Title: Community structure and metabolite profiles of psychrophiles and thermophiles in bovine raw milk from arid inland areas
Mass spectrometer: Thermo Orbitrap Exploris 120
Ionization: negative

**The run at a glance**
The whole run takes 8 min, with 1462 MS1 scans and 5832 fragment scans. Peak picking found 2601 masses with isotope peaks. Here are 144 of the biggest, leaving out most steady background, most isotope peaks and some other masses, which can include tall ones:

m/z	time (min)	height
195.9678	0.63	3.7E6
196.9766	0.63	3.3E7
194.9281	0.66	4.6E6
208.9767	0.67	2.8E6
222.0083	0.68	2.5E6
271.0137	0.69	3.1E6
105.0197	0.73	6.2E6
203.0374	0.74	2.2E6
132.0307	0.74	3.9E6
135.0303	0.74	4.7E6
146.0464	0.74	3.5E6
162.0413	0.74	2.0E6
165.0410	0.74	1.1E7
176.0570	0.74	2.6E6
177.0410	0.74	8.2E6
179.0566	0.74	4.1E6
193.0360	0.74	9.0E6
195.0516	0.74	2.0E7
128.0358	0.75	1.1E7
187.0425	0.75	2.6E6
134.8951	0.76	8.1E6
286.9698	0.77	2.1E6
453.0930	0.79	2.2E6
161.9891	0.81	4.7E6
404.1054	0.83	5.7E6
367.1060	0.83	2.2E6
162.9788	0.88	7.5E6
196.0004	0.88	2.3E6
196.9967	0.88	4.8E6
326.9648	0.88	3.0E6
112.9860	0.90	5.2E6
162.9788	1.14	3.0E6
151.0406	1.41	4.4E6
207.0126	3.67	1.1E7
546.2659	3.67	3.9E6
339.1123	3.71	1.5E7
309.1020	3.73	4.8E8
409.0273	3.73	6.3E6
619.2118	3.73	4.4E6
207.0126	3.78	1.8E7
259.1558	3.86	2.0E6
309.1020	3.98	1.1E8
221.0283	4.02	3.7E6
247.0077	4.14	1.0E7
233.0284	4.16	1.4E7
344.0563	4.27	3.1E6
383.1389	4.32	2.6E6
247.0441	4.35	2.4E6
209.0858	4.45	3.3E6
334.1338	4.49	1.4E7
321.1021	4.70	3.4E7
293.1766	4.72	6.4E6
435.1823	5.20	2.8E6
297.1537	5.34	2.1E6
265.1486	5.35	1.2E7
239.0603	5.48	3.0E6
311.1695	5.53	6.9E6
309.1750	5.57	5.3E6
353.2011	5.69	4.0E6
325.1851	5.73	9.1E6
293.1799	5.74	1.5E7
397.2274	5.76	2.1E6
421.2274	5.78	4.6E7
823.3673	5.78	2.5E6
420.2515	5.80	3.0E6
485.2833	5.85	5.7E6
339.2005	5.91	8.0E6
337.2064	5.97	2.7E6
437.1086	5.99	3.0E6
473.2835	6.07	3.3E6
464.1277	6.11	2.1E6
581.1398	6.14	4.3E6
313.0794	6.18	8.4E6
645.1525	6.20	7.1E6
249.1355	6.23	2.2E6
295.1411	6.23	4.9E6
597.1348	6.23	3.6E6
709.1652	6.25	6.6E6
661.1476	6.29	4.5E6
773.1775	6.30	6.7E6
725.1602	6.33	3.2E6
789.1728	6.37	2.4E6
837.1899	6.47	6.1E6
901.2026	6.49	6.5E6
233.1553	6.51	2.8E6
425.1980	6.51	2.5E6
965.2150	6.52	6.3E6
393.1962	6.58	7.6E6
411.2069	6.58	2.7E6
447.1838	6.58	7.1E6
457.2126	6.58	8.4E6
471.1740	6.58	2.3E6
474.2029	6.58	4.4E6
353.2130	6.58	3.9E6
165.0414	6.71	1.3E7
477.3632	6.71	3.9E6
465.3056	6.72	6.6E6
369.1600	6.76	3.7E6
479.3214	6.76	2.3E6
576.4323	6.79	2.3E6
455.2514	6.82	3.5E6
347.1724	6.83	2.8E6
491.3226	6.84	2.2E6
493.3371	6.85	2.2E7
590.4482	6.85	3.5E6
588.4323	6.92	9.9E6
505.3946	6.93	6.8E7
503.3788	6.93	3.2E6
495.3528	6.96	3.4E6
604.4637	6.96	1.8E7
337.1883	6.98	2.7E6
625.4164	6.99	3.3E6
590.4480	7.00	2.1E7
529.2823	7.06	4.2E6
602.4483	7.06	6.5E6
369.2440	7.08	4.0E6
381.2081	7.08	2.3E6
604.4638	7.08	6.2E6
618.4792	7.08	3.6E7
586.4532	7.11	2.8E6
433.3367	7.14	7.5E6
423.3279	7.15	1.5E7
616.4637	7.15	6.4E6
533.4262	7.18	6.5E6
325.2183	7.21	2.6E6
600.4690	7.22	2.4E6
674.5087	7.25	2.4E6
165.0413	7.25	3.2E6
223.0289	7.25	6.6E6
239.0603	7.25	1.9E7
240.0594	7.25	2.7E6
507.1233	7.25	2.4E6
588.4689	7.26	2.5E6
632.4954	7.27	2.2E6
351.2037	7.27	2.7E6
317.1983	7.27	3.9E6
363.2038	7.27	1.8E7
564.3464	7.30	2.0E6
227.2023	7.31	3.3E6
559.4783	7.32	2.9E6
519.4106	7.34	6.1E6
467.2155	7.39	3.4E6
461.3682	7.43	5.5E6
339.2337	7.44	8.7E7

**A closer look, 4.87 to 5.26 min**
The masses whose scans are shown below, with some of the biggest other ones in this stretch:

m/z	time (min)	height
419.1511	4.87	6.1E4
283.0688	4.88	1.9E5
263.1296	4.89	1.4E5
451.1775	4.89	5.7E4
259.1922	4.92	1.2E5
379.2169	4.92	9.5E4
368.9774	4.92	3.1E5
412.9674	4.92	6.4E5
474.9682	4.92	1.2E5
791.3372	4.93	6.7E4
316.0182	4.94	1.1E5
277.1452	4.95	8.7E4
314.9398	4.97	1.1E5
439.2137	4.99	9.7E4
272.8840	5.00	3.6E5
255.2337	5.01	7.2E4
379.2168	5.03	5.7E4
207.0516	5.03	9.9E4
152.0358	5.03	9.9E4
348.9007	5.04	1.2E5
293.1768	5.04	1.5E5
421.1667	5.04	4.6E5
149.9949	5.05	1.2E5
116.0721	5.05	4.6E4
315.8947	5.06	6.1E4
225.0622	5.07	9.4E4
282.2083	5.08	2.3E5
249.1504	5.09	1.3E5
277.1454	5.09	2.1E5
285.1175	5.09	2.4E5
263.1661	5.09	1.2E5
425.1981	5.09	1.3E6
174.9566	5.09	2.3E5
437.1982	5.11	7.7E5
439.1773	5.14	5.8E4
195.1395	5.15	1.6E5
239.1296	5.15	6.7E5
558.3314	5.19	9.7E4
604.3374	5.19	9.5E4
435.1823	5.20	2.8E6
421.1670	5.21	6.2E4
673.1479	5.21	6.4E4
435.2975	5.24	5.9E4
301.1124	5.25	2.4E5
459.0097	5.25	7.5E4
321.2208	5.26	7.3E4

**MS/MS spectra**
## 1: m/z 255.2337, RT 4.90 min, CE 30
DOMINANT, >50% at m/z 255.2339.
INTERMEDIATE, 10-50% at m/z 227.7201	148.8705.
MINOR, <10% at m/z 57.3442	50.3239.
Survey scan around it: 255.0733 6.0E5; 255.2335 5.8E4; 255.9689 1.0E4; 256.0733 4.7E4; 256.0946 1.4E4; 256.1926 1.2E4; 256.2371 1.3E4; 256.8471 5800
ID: Composition C16H31O2-; not identified further. A better scan would help confirm this. The spectrum may be mixed.

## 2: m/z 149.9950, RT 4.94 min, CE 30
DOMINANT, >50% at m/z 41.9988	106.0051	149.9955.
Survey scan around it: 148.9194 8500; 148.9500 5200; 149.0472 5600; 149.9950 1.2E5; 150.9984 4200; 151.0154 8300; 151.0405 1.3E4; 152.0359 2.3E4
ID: Ion C5N3O3-, likely [M-H]- of C5HN3O3; structure open.

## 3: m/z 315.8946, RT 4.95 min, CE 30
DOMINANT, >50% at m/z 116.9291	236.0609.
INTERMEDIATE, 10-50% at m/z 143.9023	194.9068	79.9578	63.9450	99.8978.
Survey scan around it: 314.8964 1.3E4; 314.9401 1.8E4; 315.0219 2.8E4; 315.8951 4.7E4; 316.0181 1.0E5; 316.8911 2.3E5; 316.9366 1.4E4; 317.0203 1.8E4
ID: Reads as inorganic or metal-containing ion. Confidence 0.80. The spectrum may be mixed.

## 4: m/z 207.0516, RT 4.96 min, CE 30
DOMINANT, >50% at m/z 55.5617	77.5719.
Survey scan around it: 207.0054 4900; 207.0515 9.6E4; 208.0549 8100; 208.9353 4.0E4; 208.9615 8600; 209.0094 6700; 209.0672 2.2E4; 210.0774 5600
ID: Best ion formula, uncertain: C7H11O7-. A better scan would help confirm this. Much of the strong signal is not assigned to this ion.

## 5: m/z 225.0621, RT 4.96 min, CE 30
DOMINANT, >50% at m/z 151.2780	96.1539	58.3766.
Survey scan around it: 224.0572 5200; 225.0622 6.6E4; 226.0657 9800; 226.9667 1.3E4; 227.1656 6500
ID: Composition C7H13O8-; not identified further. A better scan would help confirm this. Much of the strong signal is not assigned to this ion.

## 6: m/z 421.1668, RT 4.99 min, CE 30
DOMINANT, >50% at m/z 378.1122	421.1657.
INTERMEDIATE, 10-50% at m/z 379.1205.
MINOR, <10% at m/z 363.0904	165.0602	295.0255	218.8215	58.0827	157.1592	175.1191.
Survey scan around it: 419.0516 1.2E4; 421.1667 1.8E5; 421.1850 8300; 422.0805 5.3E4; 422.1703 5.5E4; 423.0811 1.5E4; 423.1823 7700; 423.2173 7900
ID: Best ion formula, uncertain: C25H25O6-. Confidence 0.52.
Annotated peaks: 421.1657 = C25H25O6- precursor; 379.1205 = C22H19O6- (loss of C3H6); 378.1122 = C22H18O6-•; 363.0904 = C21H15O6- (loss of C4H10)

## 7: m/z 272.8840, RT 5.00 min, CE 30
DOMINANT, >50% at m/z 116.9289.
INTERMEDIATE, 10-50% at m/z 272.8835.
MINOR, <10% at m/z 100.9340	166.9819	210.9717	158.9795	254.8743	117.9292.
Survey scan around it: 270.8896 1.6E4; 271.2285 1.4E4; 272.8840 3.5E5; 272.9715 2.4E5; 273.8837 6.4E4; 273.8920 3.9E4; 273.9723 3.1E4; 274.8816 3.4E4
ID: Reads as inorganic or metal-containing ion. Confidence 0.80.

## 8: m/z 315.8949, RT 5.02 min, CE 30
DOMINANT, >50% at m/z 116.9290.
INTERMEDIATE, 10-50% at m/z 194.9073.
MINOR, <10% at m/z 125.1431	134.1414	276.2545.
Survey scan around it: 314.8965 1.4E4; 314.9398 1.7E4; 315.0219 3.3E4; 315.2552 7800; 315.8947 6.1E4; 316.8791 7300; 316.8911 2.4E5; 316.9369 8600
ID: Reads as inorganic or metal-containing ion. Confidence 0.65.

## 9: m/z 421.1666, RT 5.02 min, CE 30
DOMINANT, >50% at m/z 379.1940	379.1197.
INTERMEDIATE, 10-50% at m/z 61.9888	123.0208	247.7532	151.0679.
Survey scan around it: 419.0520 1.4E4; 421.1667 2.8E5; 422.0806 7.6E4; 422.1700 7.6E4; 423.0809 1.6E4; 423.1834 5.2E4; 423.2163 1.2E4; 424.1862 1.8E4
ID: Best ion formula, uncertain: C25H25O6-. Much of the strong signal is not assigned to this ion.

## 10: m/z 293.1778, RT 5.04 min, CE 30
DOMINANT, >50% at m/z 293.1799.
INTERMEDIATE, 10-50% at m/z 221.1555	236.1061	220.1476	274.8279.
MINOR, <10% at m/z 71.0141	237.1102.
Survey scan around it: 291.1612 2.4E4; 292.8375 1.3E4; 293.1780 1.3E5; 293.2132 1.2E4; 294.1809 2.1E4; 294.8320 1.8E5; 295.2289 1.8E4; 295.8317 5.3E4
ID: Candidate ion formulas, none certain: C17H25O4- 0.41.

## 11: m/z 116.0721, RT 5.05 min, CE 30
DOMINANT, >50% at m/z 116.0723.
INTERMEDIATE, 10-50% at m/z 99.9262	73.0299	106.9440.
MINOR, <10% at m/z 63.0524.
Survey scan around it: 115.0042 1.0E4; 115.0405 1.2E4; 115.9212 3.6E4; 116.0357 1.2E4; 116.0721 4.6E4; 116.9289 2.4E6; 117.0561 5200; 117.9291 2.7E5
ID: Ion C5H10NO2-, likely [M-H]- of C5H11NO2; structure open. The spectrum may be mixed.

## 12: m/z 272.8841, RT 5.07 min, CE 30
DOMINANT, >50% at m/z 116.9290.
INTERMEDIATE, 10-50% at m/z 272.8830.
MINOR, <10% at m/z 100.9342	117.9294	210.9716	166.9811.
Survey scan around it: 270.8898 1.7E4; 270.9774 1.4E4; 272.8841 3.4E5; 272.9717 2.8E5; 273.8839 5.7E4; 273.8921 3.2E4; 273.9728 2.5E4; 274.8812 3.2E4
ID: Reads as inorganic or metal-containing ion. Confidence 0.80.

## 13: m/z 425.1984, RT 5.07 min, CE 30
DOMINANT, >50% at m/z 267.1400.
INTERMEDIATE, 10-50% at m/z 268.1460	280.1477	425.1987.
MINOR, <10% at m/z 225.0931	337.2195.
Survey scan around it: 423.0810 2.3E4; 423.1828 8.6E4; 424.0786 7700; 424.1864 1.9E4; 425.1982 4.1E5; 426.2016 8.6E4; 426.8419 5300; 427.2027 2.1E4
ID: Best ion formula, uncertain: C25H29O6-. Confidence 0.77.
Annotated peaks: 425.1987 = C25H29O6- precursor; 337.2195 = C23H29O2- (loss of C2O4); 280.1477 = C19H20O2-•; 267.1400 = C18H19O2- (loss of C7H10O4); 225.0931 = C15H13O2-

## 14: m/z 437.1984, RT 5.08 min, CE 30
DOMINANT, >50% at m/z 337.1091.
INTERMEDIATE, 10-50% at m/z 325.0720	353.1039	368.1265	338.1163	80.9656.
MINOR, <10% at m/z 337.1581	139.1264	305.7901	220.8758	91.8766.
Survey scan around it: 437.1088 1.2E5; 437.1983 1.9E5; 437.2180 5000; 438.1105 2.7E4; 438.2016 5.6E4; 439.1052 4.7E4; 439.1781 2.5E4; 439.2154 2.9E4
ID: Ion C26H29O6-, likely [M-H]- of C26H30O6; structure open. Confidence 0.97.
Structure candidates for C26H30O6 [M-H]-, most likely first: COC1Oc2ccc(CC=C(C)C)c(O)c2C(=O)c2c(O)cc(C)c(OCC=C(C)C)c21 (0.21); other (0.79)
Annotated peaks: 368.1265 = C21H20O6-•; 353.1039 = C20H17O6- (loss of C6H12); 338.1163 = C20H18O5-•; 337.1091 = C20H17O5- (loss of C6H12O); 325.0720 = C18H13O6- (loss of C8H16)

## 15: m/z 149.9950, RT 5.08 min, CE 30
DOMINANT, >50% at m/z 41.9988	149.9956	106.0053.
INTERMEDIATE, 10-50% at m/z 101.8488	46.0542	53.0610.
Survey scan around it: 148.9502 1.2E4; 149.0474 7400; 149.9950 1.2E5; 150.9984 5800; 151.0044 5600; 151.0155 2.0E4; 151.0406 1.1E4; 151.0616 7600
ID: Ion C5N3O3-, likely [M-H]- of C5HN3O3; structure open.

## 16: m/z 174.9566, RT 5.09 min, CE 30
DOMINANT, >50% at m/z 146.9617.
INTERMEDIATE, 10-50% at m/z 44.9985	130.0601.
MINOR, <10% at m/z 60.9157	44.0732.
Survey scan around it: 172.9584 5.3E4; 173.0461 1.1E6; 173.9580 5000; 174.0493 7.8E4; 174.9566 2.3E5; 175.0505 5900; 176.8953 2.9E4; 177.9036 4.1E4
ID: Best ion formula, uncertain: CH5O6P2-. Confidence 0.64.
Structure candidates for CH6O6P2 [M-H]-, most likely first: Medronic acid, O=P(O)(O)CP(=O)(O)O (0.43); other (0.57)
Annotated peaks: 146.9617 = H5O5P2- (loss of CO); 44.9985 = CHO2- (loss of H4O4P2)

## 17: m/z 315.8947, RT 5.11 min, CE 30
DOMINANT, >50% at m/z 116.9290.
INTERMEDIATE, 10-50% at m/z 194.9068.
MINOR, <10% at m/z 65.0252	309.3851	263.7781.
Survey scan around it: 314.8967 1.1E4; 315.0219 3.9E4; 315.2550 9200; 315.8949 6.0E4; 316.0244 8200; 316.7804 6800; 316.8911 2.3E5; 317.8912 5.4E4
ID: Reads as inorganic or metal-containing ion. Confidence 0.65.

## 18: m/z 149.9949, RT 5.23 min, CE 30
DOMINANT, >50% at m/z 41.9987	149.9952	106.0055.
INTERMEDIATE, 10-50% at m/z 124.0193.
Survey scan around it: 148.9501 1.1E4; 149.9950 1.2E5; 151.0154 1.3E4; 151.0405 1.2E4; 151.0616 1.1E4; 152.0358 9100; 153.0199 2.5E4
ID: Composition C5N3O3-; not identified further.

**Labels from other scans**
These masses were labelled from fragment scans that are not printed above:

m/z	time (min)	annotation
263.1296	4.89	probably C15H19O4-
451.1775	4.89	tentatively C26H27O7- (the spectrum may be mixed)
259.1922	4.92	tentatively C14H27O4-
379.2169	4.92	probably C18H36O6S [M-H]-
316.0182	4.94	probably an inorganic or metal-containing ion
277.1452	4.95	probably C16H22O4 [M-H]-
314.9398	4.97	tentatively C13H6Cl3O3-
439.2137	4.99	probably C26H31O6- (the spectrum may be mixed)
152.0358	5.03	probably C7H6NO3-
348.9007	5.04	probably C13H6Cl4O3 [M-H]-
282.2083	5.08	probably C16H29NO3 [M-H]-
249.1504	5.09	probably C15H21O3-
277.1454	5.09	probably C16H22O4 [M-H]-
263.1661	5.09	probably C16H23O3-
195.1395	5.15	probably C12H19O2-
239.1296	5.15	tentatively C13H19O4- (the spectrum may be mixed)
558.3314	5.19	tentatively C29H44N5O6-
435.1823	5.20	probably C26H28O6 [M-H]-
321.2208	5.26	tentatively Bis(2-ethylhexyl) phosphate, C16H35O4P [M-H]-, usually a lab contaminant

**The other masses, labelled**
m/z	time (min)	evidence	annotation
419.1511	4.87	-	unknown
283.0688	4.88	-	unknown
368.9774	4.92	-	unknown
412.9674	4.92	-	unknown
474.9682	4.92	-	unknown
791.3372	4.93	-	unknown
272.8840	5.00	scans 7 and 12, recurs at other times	probably an inorganic or metal-containing ion (perhaps background, or a peak's tail)
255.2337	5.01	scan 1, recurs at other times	probably C16H31O2- (the spectrum may be mixed) (perhaps background, or a peak's tail)
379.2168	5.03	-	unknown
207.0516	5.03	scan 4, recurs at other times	tentatively C7H11O7- (the spectrum may be mixed) (perhaps background, or a peak's tail)
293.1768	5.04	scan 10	unknown
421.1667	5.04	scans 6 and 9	tentatively C25H25O6-
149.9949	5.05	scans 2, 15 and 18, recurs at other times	probably C5HN3O3 [M-H]- (perhaps background, or a peak's tail)
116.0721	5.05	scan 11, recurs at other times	probably C5H11NO2 [M-H]- (the spectrum may be mixed) (perhaps background, or a peak's tail)
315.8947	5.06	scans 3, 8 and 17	probably an inorganic or metal-containing ion
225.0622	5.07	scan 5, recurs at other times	probably C7H13O8- (the spectrum may be mixed) (perhaps background, or a peak's tail)
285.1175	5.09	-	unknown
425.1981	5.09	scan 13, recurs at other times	tentatively C25H29O6- (perhaps background, or a peak's tail)
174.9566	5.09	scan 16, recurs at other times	tentatively CH5O6P2- (perhaps background, or a peak's tail)
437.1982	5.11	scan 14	probably C26H30O6 [M-H]-
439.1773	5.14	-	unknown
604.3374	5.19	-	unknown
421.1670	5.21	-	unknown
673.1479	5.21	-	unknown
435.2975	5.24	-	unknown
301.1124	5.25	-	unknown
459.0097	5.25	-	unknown